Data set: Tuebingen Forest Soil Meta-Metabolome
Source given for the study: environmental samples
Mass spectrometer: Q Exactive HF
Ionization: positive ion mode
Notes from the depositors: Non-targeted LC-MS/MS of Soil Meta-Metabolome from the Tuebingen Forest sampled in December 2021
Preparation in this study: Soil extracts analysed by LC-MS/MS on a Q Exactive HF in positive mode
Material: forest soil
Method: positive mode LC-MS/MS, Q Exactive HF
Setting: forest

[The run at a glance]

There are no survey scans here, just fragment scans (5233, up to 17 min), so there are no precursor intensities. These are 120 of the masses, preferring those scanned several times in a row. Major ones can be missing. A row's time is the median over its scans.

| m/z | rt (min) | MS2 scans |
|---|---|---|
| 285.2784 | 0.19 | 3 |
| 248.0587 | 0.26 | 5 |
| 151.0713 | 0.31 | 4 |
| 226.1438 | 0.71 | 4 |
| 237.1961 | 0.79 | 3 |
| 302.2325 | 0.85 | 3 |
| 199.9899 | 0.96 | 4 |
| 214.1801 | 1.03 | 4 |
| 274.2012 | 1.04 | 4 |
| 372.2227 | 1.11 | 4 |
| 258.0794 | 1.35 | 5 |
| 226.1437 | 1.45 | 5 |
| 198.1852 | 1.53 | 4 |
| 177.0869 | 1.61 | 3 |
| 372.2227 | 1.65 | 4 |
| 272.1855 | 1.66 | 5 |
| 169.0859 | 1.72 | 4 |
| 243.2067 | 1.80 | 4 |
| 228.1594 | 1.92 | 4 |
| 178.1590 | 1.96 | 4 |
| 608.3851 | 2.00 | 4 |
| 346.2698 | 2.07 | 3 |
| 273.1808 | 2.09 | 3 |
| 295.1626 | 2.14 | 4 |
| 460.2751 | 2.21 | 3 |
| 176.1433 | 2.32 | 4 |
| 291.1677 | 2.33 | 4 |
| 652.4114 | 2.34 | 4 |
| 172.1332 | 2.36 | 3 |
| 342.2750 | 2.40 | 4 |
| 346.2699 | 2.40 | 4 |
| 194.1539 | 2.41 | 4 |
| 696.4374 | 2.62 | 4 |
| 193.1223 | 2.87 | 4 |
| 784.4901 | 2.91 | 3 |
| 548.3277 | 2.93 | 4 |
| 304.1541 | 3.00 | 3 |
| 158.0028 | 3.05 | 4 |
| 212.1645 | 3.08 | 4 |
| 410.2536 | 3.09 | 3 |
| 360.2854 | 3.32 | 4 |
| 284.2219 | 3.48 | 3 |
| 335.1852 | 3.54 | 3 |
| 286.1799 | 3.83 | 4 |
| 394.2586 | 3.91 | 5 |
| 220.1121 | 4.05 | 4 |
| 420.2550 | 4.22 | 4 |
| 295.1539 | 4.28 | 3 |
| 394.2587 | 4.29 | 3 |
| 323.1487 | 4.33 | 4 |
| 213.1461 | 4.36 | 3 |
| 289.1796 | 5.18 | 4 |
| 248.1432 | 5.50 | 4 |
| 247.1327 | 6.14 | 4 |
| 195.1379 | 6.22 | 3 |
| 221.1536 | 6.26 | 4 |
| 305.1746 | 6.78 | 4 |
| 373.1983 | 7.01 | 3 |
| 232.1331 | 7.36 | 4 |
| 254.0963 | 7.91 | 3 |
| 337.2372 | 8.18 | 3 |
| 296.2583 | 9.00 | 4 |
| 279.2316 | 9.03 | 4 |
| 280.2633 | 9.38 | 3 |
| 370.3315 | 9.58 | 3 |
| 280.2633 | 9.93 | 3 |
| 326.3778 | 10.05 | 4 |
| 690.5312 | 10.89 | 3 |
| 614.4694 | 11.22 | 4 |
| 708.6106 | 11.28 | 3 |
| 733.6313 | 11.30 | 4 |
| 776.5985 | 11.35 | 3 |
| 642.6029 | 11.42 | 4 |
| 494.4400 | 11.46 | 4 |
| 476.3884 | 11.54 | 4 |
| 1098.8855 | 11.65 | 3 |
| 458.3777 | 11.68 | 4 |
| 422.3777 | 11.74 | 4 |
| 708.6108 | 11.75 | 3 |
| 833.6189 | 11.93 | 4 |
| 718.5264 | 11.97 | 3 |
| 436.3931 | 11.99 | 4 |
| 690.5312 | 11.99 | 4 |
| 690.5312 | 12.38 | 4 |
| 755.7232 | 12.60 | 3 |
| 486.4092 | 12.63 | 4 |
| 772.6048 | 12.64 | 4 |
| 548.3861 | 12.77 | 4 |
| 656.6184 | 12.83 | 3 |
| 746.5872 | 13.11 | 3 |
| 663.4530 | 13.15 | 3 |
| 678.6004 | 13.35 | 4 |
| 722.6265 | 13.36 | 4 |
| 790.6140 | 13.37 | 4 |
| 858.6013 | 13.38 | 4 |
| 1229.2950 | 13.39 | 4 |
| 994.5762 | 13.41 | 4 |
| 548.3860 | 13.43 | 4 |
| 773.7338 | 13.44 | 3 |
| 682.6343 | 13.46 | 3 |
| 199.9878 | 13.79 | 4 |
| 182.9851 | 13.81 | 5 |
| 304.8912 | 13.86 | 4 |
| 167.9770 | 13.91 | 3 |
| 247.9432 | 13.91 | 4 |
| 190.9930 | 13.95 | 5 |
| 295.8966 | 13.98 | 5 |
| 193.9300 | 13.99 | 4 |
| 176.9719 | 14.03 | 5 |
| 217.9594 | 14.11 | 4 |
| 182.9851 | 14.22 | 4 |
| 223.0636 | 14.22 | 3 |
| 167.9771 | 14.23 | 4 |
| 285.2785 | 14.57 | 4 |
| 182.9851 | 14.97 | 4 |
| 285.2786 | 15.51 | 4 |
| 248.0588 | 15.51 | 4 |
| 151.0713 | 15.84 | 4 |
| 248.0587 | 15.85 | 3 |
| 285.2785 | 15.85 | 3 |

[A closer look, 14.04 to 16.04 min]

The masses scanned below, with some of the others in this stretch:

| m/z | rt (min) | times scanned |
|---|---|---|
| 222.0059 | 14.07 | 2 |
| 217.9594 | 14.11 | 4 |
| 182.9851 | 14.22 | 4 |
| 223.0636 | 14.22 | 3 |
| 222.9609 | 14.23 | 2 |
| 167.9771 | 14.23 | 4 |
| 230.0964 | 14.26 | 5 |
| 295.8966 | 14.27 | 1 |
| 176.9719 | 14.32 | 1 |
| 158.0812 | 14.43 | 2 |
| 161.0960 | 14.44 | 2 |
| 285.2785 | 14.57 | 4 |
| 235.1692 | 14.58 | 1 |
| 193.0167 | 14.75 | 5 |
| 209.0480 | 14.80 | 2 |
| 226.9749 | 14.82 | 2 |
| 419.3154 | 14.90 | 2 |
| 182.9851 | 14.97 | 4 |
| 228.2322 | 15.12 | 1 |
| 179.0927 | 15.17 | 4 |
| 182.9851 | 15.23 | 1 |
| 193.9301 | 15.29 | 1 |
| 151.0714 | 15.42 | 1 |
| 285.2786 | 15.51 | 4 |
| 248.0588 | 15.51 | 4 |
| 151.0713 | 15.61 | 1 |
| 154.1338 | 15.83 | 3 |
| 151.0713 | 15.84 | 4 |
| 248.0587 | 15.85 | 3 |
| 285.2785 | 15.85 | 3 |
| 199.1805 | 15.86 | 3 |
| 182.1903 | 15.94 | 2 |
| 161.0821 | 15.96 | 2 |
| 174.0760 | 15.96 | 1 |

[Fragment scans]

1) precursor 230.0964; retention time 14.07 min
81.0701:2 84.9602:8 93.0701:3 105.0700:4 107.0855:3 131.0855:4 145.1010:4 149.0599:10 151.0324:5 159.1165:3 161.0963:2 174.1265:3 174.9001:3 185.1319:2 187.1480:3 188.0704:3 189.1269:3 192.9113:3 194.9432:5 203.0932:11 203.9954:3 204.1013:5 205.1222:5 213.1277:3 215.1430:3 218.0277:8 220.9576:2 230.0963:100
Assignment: Small ions: 107.0855 C8H11+, 105.0700 C8H9+, 93.0701 C7H9+, 81.0701 C6H9+. Formula: undetermined. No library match.

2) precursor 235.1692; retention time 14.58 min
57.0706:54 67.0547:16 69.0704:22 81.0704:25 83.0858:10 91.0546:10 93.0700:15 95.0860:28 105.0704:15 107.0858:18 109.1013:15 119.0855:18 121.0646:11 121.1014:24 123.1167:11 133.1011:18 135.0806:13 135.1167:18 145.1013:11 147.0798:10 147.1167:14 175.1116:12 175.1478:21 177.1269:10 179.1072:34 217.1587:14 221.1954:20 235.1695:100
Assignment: Ion C15H23O2+, likely [M+H]+ of C15H22O2; structure open. (p = 0.73).
Possible structures for C15H22O2 [M+H]+ (probability): Polygodial, CC1(C)CCCC2(C)C(C=O)C(C=O)=CCC12, p=12%; something else, p=88%
Peak formulas, by exact mass: 57.0706 C4H9+; 67.0547 C5H7+; 69.0704 C5H9+; 81.0704 C6H9+; 83.0858 C6H11+; 91.0546 C7H7+; 93.0700 C7H9+; 95.0860 C7H11+; 105.0704 C8H9+; 107.0858 C8H11+; 109.1013 C8H13+; 119.0855 C9H11+; 121.0646 C8H9O+; 123.1167 C9H15+; 135.0806 C9H11O+; 135.1167 C10H15+; 147.0798 C10H11O+ (C5H12O lost); 175.1116 C12H15O+ (C3H8O lost); 175.1478 C13H19+ (C2H4O2 lost); 177.1269 C12H17O+ (C3H6O lost); 179.1072 C11H15O2+ (C4H8 lost); 217.1587 C15H21O+ (H2O lost); 235.1695 C15H23O2+ (precursor)

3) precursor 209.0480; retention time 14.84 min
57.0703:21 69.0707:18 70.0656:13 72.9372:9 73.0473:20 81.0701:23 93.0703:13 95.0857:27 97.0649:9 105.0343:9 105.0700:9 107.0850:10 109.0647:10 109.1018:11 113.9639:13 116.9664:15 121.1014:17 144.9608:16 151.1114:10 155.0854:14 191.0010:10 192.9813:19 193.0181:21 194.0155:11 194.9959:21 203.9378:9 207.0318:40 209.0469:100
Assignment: Reads as siloxane background ion. A better scan would help confirm this. (p = 0.93)

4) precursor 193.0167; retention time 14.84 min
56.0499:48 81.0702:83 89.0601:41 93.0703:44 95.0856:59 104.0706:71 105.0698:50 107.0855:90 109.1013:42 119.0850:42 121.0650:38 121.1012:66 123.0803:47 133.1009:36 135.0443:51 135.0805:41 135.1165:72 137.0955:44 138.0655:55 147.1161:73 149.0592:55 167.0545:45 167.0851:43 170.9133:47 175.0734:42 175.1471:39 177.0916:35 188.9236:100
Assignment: Small ions: 89.0601 C4H9O2+. Formula: undetermined. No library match.

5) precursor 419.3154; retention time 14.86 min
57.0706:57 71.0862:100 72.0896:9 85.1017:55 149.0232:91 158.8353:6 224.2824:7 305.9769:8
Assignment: Ion C26H43O4+, likely [M+H]+ of C26H42O4; structure open. (p = 0.98). Class: Benzene and substituted derivatives.
Peak formulas, by exact mass: 57.0706 C4H9+; 71.0862 C5H11+; 85.1017 C6H13+; 149.0232 C8H5O3+

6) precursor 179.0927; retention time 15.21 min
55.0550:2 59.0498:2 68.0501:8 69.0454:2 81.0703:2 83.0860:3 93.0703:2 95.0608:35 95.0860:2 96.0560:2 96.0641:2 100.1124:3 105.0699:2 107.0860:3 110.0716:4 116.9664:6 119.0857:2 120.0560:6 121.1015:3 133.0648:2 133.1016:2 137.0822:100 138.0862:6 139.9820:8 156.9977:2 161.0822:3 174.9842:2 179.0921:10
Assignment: Ion formula C8H11N4O+; adduct and structure open. (p = 1.00).
Peak formulas, by exact mass: 68.0501 C4H6N+; 95.0608 C5H7N2+ (C3H4N2O lost); 120.0560 C6H6N3+ (C2H5NO lost); 137.0822 C6H9N4+ (C2H2O lost); 179.0921 C8H11N4O+ (precursor)

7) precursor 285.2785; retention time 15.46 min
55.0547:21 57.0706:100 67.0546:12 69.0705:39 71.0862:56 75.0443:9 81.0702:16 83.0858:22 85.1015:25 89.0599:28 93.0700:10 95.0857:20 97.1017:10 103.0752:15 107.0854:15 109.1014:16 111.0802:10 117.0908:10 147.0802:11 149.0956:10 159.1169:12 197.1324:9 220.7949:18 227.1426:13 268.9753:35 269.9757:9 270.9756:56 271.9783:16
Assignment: Ion C18H37O2+, likely [M+H]+ of C18H36O2; structure open. (p = 0.95).
Peak formulas, by exact mass: 55.0547 C4H7+; 57.0706 C4H9+; 67.0546 C5H7+; 69.0705 C5H9+; 71.0862 C5H11+; 75.0443 C3H7O2+; 81.0702 C6H9+; 83.0858 C6H11+; 85.1015 C6H13+; 93.0700 C7H9+; 95.0857 C7H11+; 97.1017 C7H13+; 103.0752 C5H11O2+; 107.0854 C8H11+; 109.1014 C8H13+; 111.0802 C7H11O+; 117.0908 C6H13O2+

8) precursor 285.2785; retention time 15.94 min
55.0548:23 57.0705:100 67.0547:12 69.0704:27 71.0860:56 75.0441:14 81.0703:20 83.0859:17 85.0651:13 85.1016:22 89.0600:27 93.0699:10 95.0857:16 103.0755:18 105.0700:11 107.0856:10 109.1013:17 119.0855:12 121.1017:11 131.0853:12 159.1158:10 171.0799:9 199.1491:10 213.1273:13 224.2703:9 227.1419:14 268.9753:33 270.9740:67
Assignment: Ion C18H37O2+, likely [M+H]+ of C18H36O2; structure open. (p = 0.96).
Peak formulas, by exact mass: 55.0548 C4H7+; 57.0705 C4H9+; 67.0547 C5H7+; 69.0704 C5H9+; 71.0860 C5H11+; 75.0441 C3H7O2+; 81.0703 C6H9+; 83.0859 C6H11+; 85.0651 C5H9O+; 85.1016 C6H13+; 93.0699 C7H9+; 95.0857 C7H11+; 103.0755 C5H11O2+; 107.0856 C8H11+; 109.1013 C8H13+

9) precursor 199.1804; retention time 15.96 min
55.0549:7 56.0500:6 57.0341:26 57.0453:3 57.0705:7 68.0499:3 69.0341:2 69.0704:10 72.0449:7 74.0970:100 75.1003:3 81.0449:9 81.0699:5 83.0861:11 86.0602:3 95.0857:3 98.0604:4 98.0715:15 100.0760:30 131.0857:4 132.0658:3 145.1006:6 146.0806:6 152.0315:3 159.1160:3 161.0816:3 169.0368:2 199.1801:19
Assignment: Ion C11H23N2O+, likely [M+H]+ of C11H22N2O; structure open. (p = 0.95). Class: Organic carbonic acids and derivatives.
Possible structures for C11H22N2O [M+H]+ (probability): 3-cyclohexyl-1,1-diethylurea, CCN(CC)C(=O)NC1CCCCC1, p=29%; something else, p=71%
Peak formulas, by exact mass: 55.0549 C4H7+; 56.0500 C3H6N+; 57.0341 C3H5O+; 57.0705 C4H9+; 69.0704 C5H9+; 72.0449 C3H6NO+; 74.0970 C4H12N+; 81.0449 C4H5N2+; 81.0699 C6H9+; 83.0861 C6H11+; 100.0760 C5H10NO+ (C6H13N lost); 199.1801 C11H23N2O+ (precursor)

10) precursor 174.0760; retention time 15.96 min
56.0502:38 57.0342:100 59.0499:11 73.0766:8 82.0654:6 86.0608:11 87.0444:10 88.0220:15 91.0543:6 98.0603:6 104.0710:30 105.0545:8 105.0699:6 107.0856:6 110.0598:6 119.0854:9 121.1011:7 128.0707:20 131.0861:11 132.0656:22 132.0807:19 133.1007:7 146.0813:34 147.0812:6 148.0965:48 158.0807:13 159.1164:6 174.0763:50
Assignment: Ion formula C7H12NO4+; adduct and structure open. (p = 0.98).
Possible structures for C7H11NO4 [M+H]+ (probability): 2-(2-oxobutanoylamino)propanoic acid, CCC(=O)C(=O)NC(C)C(=O)O, p=19%; something else, p=81%
Peak formulas, by exact mass: 56.0502 C3H6N+; 57.0342 C3H5O+; 59.0499 C3H7O+; 82.0654 C5H8N+ (C2H4O4 lost); 86.0608 C4H8NO+ (C3H4O3 lost); 87.0444 C4H7O2+ (C3H5NO2 lost); 98.0603 C5H8NO+ (C2H4O3 lost); 104.0710 C4H10NO2+ (C3H2O2 lost); 105.0545 C4H9O3+ (C3H3NO lost); 110.0598 C6H8NO+ (CH2O2 + H2O lost); 128.0707 C6H10NO2+ (CH2O2 lost); 132.0656 C5H10NO3+ (C2H2O lost); 146.0813 C6H12NO3+ (CO lost); 174.0763 C7H12NO4+ (precursor)

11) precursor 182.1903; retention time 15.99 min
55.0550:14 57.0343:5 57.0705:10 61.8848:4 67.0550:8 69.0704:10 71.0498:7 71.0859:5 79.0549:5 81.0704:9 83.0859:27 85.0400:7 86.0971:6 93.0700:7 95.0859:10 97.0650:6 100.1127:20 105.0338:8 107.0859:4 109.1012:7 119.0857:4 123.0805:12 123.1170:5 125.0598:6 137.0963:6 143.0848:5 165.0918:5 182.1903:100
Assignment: Ion formula C12H24N+; adduct and structure open. (p = 1.00).
Peak formulas, by exact mass: 55.0550 C4H7+; 57.0705 C4H9+; 67.0550 C5H7+; 69.0704 C5H9+; 71.0859 C5H11+; 79.0549 C6H7+; 81.0704 C6H9+; 83.0859 C6H11+ (C6H13N lost); 86.0971 C5H12N+ (C7H12 lost); 93.0700 C7H9+; 95.0859 C7H11+ (C5H13N lost); 100.1127 C6H14N+ (C6H10 lost); 109.1012 C8H13+ (C4H11N lost); 123.1170 C9H15+ (C3H9N lost); 182.1903 C12H24N+ (precursor)

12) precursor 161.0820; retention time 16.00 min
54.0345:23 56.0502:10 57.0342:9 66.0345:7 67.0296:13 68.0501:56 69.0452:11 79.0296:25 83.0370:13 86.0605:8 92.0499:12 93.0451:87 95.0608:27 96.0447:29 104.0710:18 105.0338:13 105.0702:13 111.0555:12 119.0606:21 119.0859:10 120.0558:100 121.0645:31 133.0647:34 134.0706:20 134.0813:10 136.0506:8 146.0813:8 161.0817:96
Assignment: Ion formula C8H9N4+; adduct and structure open. (p = 1.00).
Peak formulas, by exact mass: 54.0345 C3H4N+; 56.0502 C3H6N+; 66.0345 C4H4N+ (C4H5N3 lost); 67.0296 C3H3N2+ (C5H6N2 lost); 68.0501 C4H6N+ (C4H3N3 lost); 69.0452 C3H5N2+ (C5H4N2 lost); 79.0296 C4H3N2+ (C4H6N2 lost); 92.0499 C6H6N+ (C2H3N3 lost); 93.0451 C5H5N2+ (C3H4N2 lost); 95.0608 C5H7N2+ (C3H2N2 lost); 119.0606 C7H7N2+ (CH2N2 lost); 120.0558 C6H6N3+ (C2H3N lost); 121.0645 C6H7N3+•; 134.0706 C7H8N3+ (HCN lost); 161.0817 C8H9N4+ (precursor)

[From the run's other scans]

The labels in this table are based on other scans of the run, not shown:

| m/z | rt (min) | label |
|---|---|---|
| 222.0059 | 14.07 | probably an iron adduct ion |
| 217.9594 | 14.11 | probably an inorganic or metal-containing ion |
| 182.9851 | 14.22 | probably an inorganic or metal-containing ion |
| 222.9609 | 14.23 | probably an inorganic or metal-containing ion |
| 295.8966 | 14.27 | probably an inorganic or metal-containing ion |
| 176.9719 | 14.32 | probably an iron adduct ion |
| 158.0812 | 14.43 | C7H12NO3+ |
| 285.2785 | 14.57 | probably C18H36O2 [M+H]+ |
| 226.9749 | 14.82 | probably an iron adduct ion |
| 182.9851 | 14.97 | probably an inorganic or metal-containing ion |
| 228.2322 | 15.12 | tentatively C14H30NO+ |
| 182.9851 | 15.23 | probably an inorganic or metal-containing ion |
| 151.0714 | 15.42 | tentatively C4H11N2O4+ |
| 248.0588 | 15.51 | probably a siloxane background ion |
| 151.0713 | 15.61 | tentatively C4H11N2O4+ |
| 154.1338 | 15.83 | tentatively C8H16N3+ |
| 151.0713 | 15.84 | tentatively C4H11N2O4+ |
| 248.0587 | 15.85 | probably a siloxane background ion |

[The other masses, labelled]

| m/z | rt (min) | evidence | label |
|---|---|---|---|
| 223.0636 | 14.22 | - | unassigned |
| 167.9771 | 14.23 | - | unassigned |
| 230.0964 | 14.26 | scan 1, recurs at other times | unassigned (perhaps background, or a peak's tail) |
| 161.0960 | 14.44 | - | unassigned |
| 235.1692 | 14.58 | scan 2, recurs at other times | probably C15H22O2 [M+H]+ (perhaps background, or a peak's tail) |
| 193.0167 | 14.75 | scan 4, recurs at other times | unassigned (perhaps background, or a peak's tail) |
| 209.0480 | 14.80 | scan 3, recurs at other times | probably a siloxane background ion (perhaps background, or a peak's tail) |
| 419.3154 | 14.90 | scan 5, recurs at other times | probably C26H42O4 [M+H]+ (perhaps background, or a peak's tail) |
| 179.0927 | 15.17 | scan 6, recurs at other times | C8H11N4O+ (perhaps background, or a peak's tail) |
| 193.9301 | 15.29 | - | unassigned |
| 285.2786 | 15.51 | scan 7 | probably C18H36O2 [M+H]+ |
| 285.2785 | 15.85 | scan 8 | probably C18H36O2 [M+H]+ |
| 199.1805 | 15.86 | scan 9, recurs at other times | probably C11H22N2O [M+H]+ (perhaps background, or a peak's tail) |
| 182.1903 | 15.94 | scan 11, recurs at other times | C12H24N+ (perhaps background, or a peak's tail) |
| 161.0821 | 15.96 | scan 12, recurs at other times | C8H9N4+ (perhaps background, or a peak's tail) |
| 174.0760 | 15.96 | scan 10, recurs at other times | C7H12NO4+ (perhaps background, or a peak's tail) |